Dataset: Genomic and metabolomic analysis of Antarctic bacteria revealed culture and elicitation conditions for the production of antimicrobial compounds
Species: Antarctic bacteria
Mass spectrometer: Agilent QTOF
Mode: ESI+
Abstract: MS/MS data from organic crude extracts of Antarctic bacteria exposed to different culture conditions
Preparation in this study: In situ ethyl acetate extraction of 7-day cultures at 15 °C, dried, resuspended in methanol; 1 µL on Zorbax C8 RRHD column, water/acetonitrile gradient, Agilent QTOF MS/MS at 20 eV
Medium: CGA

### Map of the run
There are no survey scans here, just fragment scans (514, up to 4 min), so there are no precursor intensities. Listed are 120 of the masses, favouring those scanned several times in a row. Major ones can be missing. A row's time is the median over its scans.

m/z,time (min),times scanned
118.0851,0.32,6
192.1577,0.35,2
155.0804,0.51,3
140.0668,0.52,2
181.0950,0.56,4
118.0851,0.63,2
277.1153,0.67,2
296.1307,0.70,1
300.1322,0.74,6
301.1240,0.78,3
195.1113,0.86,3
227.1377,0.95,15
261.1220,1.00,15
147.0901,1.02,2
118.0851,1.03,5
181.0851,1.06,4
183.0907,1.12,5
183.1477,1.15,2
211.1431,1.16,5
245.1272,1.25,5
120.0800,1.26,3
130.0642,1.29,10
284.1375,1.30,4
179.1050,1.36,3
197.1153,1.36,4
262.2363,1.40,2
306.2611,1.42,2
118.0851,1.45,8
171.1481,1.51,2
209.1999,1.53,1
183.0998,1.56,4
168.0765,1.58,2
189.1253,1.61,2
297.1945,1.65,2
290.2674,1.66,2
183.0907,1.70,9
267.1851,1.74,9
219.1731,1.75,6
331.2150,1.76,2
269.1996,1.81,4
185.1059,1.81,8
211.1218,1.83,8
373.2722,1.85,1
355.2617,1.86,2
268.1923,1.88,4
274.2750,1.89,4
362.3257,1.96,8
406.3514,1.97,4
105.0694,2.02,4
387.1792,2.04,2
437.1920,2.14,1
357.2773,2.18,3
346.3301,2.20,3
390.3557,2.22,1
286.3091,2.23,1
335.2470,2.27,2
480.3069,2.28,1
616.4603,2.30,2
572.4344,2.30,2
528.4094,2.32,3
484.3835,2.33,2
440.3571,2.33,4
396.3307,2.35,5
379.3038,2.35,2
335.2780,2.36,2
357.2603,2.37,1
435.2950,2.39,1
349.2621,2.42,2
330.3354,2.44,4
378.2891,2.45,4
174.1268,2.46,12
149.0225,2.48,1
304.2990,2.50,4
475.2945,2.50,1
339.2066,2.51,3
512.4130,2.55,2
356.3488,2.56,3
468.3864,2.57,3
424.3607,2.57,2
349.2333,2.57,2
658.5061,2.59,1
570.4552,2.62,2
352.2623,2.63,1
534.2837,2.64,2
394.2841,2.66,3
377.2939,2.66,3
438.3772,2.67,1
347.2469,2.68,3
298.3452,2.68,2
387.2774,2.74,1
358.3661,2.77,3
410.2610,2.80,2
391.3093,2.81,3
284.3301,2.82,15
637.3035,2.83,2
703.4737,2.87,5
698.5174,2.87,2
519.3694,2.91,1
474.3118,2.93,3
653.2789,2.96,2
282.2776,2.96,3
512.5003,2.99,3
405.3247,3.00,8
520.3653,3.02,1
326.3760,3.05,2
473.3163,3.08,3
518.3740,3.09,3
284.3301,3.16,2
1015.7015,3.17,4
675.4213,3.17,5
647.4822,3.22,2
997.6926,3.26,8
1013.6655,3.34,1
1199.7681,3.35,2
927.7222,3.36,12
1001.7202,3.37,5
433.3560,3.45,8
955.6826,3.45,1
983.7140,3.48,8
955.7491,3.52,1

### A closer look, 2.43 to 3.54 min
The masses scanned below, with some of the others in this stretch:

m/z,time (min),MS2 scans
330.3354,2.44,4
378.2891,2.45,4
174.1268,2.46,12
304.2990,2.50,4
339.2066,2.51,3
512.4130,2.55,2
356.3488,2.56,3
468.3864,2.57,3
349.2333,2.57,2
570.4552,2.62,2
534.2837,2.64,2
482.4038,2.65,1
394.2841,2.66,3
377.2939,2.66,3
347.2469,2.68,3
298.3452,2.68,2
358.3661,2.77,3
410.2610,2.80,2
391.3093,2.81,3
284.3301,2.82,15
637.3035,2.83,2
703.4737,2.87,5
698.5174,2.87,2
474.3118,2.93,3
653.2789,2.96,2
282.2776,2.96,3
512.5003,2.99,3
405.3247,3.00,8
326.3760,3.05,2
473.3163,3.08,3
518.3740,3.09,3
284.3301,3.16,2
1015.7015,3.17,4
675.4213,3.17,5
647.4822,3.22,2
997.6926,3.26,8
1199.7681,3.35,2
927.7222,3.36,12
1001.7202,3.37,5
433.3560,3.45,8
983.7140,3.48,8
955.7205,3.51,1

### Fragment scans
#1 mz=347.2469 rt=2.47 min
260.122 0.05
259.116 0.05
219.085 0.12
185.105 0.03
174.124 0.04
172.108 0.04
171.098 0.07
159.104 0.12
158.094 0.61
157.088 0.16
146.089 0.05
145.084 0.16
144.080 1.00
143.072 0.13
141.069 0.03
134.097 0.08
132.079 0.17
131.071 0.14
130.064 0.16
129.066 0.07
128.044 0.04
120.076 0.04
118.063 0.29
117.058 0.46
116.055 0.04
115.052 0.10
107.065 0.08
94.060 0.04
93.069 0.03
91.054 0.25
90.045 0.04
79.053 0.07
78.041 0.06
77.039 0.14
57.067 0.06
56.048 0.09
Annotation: Best ion formula, uncertain: C24H31N2+.
Possible structures for C24H30N2 [M+H]+ (probability): CC1=CC(C)(C)Nc2ccc(C3(C)CC(C)(C)Nc4ccccc43)cc21, p=0.16 | other, p=0.84
Peak formulas, by exact mass: 56.048: C3H6N+ | 77.039: C6H5+ | 79.053: C6H7+ | 91.054: C7H7+ | 115.052: C9H7+ | 118.063: C8H8N+ | 130.064: C9H8N+ | 132.079: C9H10N+ | 134.097: C9H12N+ | 144.080: C10H10N+ | 158.094: C11H12N+

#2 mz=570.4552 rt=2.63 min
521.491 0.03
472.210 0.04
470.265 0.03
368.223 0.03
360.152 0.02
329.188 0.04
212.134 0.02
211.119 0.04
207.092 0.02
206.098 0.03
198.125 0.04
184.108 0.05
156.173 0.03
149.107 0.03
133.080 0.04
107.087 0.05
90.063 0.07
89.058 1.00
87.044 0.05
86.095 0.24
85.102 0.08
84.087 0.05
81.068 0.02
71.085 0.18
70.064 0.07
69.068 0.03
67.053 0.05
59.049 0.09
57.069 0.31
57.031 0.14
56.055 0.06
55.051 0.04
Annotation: Composition C29H64NO9+; not identified further. This scan alone may not settle the call.
Peak formulas, by exact mass: 57.069: C4H9+ | 59.049: C3H7O+ | 67.053: C5H7+ | 71.085: C5H11+ | 85.102: C6H13+ | 87.044: C4H7O2+ | 89.058: C4H9O2+ | 107.087: C8H11+ | 211.119: C8H19O6+

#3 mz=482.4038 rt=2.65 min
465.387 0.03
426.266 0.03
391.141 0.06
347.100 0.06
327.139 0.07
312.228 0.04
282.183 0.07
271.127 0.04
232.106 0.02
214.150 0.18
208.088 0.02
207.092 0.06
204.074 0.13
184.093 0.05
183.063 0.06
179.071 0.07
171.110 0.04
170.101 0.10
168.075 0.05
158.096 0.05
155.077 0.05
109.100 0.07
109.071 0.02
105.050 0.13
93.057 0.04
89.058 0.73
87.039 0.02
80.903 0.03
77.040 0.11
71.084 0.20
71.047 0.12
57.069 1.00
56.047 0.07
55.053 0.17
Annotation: Ion C25H56NO7+, likely [M+NH4]+ of C25H52O7; structure open. Likely class: Organooxygen compounds. This scan alone may not settle the call.
Possible structures for C25H52O7 [M+NH4]+ (probability): CCCCCCCCCCCCCOCCOCCOCCOCCOCCOCCO, p=0.06 | CC(C)CCCCCCCCCCOCCOCCOCCOCCOCCOCCO, p=0.04 | CCCCCCCOCCOCCOCCOCCOCCOCCOCCCCCC, p=0.03 | other, p=0.87
Peak formulas, by exact mass: 55.053: C4H7+ | 57.069: C4H9+ | 109.100: C8H13+ | 158.096: C11H12N+

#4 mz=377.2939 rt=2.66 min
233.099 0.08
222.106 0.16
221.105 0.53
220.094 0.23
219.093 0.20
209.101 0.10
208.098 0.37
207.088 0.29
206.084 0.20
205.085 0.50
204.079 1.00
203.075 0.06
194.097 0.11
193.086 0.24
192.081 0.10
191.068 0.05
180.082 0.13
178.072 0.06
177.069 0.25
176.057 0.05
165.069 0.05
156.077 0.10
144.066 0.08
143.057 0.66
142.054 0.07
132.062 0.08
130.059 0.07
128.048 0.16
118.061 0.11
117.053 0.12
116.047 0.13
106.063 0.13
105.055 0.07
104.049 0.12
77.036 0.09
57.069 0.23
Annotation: By mass alone: 117.053 C5H9O3+, 104.049 C7H6N+, 57.069 C4H9+.

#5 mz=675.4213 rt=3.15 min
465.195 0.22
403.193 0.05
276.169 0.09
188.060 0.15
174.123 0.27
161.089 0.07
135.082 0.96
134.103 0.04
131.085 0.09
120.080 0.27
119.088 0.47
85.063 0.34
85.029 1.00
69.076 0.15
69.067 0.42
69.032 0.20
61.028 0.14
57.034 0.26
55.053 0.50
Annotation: By mass alone: 85.029 C4H5O2+, 61.028 C2H5O2+, 57.034 C3H5O+, 55.053 C4H7+.

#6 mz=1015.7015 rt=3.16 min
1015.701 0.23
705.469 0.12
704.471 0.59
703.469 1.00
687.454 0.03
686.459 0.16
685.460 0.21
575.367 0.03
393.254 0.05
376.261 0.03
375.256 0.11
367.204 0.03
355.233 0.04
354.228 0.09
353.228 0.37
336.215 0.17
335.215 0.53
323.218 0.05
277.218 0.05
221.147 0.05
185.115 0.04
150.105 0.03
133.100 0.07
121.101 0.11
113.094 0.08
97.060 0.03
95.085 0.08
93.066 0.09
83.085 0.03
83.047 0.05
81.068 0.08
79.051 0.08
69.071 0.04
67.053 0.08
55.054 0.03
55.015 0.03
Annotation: Best ion formula, uncertain: C57H100NaO13+.
Peak formulas, by exact mass: 69.071: C5H9+ | 83.047: C3H8NaO+ | 95.085: C7H11+ | 113.094: C7H13O+ | 121.101: C9H13+ | 277.218: C18H29O2+ | 375.256: C23H35O4+ | 1015.701: C57H100NaO13+ (precursor)

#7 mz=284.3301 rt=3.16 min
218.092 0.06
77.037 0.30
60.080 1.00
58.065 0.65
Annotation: Tentatively cetrimonium, CCCCCCCCCCCCCCCC[N+](C)(C)C or a related isomer (C19H42N, [M]+). Likely class: Organonitrogen compounds.
Peak formulas, by exact mass: 58.065: C3H8N+ | 60.080: C3H10N+

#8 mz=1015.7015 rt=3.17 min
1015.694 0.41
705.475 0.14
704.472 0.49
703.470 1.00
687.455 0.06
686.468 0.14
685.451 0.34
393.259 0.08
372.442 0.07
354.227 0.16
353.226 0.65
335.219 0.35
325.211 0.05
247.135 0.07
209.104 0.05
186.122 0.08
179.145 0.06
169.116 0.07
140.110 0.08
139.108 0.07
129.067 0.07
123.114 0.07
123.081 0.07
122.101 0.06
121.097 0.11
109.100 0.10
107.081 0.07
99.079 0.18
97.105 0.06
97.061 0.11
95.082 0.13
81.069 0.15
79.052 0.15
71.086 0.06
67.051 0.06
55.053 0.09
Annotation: Best ion formula, uncertain: C57H100NaO13+.
Peak formulas, by exact mass: 55.053: C4H7+ | 71.086: C5H11+ | 97.061: C4H10NaO+ | 99.079: C6H11O+ | 109.100: C8H13+ | 123.081: C8H11O+ | 139.108: C7H16NaO+ | 325.211: C20H30NaO2+ | 1015.694: C57H100NaO13+ (precursor)

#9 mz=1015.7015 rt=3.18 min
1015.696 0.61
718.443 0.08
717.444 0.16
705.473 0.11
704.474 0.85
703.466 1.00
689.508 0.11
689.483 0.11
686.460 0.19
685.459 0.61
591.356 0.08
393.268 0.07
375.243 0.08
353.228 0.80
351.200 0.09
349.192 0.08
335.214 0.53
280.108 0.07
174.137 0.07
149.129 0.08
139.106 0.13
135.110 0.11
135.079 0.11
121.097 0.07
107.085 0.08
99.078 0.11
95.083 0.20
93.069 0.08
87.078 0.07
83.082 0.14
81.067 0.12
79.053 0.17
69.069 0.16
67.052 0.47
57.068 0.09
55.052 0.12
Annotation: Best ion formula, uncertain: C57H100NaO13+.
Peak formulas, by exact mass: 69.069: C5H9+ | 93.069: C7H9+ | 107.085: C8H11+ | 351.200: C16H31O8+ | 591.356: C33H51O9+ | 1015.696: C57H100NaO13+ (precursor)

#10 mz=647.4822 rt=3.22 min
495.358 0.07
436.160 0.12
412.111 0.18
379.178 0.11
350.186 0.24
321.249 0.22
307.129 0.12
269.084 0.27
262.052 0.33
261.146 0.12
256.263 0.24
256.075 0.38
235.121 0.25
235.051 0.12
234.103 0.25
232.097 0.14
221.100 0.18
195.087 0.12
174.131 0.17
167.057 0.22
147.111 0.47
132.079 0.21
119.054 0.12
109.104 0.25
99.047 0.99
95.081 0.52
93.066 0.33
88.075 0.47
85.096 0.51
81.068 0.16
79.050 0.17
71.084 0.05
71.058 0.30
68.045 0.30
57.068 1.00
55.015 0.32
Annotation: By mass alone: 88.075 C4H10NO+, 71.084 C5H11+, 57.068 C4H9+.

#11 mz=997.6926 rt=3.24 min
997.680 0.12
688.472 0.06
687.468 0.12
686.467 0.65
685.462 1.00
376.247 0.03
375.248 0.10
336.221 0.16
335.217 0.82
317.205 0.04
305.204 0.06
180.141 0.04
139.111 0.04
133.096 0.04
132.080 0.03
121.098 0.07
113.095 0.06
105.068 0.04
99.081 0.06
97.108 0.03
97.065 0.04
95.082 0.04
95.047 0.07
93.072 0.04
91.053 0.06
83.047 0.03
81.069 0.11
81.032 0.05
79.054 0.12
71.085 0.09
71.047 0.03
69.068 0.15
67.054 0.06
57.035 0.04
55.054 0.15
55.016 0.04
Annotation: Best ion formula, uncertain: C57H98NaO12+.
Peak formulas, by exact mass: 55.054: C4H7+ | 67.054: C5H7+ | 69.068: C5H9+ | 71.085: C5H11+ | 79.054: C6H7+ | 91.053: C7H7+ | 95.047: C4H8NaO+ | 99.081: C6H11O+ | 113.095: C7H13O+ | 139.111: C9H15O+ | 317.205: C18H30NaO3+ | 335.217: C18H32NaO4+ | 997.680: C57H98NaO12+ (precursor)

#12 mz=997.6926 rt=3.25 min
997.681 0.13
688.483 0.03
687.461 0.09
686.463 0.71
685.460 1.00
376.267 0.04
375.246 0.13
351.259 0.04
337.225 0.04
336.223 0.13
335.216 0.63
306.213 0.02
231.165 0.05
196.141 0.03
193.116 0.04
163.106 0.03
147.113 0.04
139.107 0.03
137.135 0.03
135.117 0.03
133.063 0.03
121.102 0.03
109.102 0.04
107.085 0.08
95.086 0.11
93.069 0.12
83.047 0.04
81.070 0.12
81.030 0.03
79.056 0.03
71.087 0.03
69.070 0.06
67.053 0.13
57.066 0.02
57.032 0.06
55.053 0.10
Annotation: Best ion formula, uncertain: C57H98NaO12+.
Peak formulas, by exact mass: 55.053: C4H7+ | 57.032: C3H5O+ | 69.070: C5H9+ | 81.070: C6H9+ | 83.047: C3H8NaO+ | 93.069: C7H9+ | 95.086: C7H11+ | 107.085: C8H11+ | 335.216: C18H32NaO4+ | 375.246: C21H36NaO4+ | 997.681: C57H98NaO12+ (precursor)

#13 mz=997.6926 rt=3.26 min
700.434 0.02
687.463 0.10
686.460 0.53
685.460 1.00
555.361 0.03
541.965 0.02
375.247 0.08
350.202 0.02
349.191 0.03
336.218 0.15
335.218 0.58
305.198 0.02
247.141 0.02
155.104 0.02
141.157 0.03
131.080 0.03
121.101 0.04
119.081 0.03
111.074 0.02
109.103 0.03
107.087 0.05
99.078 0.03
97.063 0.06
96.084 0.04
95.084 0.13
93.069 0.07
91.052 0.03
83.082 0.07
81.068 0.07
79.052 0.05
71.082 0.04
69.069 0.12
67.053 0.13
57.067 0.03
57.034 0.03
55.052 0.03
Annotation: Best ion formula, uncertain: C57H98NaO12+.
Peak formulas, by exact mass: 67.053: C5H7+ | 69.069: C5H9+ | 107.087: C8H11+ | 375.247: C21H36NaO4+

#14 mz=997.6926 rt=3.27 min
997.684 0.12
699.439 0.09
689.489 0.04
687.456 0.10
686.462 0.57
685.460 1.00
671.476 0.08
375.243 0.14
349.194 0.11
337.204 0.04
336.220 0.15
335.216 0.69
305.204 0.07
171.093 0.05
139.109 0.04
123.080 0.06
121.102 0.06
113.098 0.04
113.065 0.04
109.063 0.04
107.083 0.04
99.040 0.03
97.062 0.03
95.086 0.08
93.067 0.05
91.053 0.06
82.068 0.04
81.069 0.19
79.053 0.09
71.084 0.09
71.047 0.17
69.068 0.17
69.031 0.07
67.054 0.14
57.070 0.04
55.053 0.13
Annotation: Best ion formula, uncertain: C57H98NaO12+.
Peak formulas, by exact mass: 55.053: C4H7+ | 57.070: C4H9+ | 67.054: C5H7+ | 69.031: C2H6NaO+ | 69.068: C5H9+ | 71.047: C4H7O+ | 71.084: C5H11+ | 81.069: C6H9+ | 91.053: C7H7+ | 95.086: C7H11+ | 121.102: C9H13+ | 123.080: C8H11O+ | 139.109: C7H16NaO+ | 335.216: C18H32NaO4+ | 671.476: C37H67O10+ | 687.456: C35H68NaO11+ | 997.684: C57H98NaO12+ (precursor)

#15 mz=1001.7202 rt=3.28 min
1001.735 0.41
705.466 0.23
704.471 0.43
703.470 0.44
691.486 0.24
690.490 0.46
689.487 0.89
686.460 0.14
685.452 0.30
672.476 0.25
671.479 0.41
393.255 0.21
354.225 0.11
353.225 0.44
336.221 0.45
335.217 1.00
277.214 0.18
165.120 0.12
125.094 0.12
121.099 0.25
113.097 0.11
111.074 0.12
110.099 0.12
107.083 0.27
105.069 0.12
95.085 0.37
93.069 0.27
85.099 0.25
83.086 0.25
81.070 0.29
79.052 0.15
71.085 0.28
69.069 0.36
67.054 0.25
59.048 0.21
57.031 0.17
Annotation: Best ion formula, uncertain: C57H102NaO12+.
Peak formulas, by exact mass: 59.048: C3H7O+ | 67.054: C5H7+ | 69.069: C5H9+ | 71.085: C5H11+ | 81.070: C6H9+ | 83.086: C6H11+ | 93.069: C7H9+ | 95.085: C7H11+ | 105.069: C8H9+ | 113.097: C7H13O+ | 689.487: C37H69O11+ | 705.466: C35H70NaO12+ | 1001.735: C57H102NaO12+ (precursor)

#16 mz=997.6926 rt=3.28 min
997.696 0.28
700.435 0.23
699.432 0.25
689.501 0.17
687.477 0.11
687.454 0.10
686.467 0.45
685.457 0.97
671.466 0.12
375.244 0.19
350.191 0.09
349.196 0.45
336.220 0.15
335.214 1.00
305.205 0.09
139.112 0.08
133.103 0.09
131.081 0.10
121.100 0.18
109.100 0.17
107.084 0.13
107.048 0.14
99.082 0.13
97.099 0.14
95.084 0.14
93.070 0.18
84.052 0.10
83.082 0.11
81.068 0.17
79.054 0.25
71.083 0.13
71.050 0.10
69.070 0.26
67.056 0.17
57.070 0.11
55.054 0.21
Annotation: Composition C57H98NaO12+; not identified further. Likely class: Glycerolipids.
Peak formulas, by exact mass: 55.054: C4H7+ | 57.070: C4H9+ | 69.070: C5H9+ | 71.050: C4H7O+ | 79.054: C6H7+ | 93.070: C7H9+ | 107.048: C7H7O+ | 121.100: C9H13+ | 139.112: C9H15O+ | 305.205: C17H30NaO3+ | 689.501: C41H69O8+ | 997.696: C57H98NaO12+ (precursor)

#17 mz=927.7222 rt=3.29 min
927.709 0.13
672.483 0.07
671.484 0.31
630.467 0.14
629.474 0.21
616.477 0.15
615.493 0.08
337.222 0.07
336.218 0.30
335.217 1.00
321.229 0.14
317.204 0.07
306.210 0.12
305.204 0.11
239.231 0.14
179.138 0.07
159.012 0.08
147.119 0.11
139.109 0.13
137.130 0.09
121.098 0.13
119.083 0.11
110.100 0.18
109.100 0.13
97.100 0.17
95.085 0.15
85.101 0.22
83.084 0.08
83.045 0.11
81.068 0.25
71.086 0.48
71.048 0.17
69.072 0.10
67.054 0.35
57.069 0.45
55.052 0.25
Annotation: Best ion formula, uncertain: C55H100NaO9+.
Peak formulas, by exact mass: 57.069: C4H9+ | 67.054: C5H7+ | 71.048: C4H7O+ | 71.086: C5H11+ | 83.045: C3H8NaO+ | 83.084: C6H11+ | 85.101: C6H13+ | 95.085: C7H11+ | 97.100: C7H13+ | 139.109: C7H16NaO+ | 179.138: C10H20NaO+ | 335.217: C18H32NaO4+ | 671.484: C39H68NaO7+

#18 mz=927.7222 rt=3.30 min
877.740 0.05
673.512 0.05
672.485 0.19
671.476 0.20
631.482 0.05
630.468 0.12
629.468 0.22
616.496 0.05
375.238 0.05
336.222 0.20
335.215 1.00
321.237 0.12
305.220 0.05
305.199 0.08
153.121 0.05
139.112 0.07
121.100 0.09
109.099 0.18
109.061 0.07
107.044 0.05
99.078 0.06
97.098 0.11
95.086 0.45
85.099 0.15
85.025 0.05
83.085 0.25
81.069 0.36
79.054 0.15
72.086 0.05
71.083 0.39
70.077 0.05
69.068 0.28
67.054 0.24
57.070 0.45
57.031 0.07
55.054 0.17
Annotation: Best ion formula, uncertain: C55H100NaO9+.
Peak formulas, by exact mass: 55.054: C4H7+ | 57.070: C4H9+ | 67.054: C5H7+ | 69.068: C5H9+ | 79.054: C6H7+ | 81.069: C6H9+ | 83.085: C6H11+ | 85.025: C2H6NaO2+ | 95.086: C7H11+ | 109.061: C5H10NaO+ | 121.100: C9H13+ | 139.112: C9H15O+ | 321.237: C18H34NaO3+ | 335.215: C18H32NaO4+ | 629.468: C37H66NaO6+ | 631.482: C35H67O9+

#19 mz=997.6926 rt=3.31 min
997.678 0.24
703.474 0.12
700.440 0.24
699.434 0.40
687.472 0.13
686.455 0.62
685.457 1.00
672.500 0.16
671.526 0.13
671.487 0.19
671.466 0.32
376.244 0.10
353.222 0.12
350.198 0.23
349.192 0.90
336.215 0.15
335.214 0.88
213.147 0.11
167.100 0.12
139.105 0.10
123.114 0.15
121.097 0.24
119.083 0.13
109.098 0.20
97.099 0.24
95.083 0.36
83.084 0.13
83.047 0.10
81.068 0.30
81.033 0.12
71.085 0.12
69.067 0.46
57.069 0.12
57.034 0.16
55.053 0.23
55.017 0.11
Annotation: Ion C57H98NaO12+, likely [M+Na]+ of C57H98O12; structure open. Likely class: Glycerolipids.
Peak formulas, by exact mass: 55.017: C3H3O+ | 55.053: C4H7+ | 57.034: C3H5O+ | 57.069: C4H9+ | 71.085: C5H11+ | 81.033: C5H5O+ | 83.047: C3H8NaO+ | 83.084: C6H11+ | 97.099: C7H13+ | 699.434: C37H63O12+

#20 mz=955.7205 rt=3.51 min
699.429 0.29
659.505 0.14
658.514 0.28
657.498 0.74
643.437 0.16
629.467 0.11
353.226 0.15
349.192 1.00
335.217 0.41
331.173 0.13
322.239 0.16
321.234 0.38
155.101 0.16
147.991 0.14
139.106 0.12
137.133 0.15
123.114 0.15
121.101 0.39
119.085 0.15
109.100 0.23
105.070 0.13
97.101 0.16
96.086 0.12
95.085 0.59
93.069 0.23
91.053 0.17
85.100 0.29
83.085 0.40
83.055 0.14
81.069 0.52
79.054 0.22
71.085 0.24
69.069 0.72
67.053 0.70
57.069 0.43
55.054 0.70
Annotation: By mass alone: 137.133 C10H17+, 105.070 C8H9+, 97.101 C7H13+, 85.100 C6H13+, 83.085 C6H11+, 79.054 C6H7+, 71.085 C5H11+, 69.069 C5H9+, 57.069 C4H9+, 55.054 C4H7+.

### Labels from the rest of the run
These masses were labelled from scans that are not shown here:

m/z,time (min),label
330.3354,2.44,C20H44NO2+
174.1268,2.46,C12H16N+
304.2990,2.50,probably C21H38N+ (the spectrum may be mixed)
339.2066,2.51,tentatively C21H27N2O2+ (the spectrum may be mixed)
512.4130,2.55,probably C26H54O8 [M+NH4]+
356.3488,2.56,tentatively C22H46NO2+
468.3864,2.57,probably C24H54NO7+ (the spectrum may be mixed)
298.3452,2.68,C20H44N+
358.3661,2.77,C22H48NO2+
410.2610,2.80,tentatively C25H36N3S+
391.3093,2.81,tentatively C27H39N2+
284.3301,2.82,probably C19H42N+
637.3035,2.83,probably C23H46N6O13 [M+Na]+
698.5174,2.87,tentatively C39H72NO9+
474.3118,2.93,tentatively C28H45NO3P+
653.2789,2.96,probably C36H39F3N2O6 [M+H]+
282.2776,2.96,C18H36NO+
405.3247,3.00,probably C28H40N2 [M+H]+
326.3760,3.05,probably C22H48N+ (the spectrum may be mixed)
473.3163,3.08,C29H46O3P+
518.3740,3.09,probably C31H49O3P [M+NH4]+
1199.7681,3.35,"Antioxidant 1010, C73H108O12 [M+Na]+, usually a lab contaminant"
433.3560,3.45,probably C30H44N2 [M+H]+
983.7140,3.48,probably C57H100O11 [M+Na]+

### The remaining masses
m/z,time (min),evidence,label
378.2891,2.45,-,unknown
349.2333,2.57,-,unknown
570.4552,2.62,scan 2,probably C29H64NO9+
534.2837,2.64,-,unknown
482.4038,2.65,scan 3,probably C25H52O7 [M+NH4]+
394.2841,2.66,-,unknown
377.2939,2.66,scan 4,unknown
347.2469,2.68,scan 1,tentatively C24H31N2+
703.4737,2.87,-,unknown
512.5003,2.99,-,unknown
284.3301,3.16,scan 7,"tentatively cetrimonium or an isomer, C19H42N [M]+, usually a lab contaminant"
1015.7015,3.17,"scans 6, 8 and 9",tentatively C57H100NaO13+
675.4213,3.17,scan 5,unknown
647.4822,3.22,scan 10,unknown
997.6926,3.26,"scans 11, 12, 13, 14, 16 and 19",probably C57H98O12 [M+Na]+
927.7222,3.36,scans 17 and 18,tentatively C55H100NaO9+
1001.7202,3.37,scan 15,tentatively C57H102NaO12+
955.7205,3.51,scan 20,unknown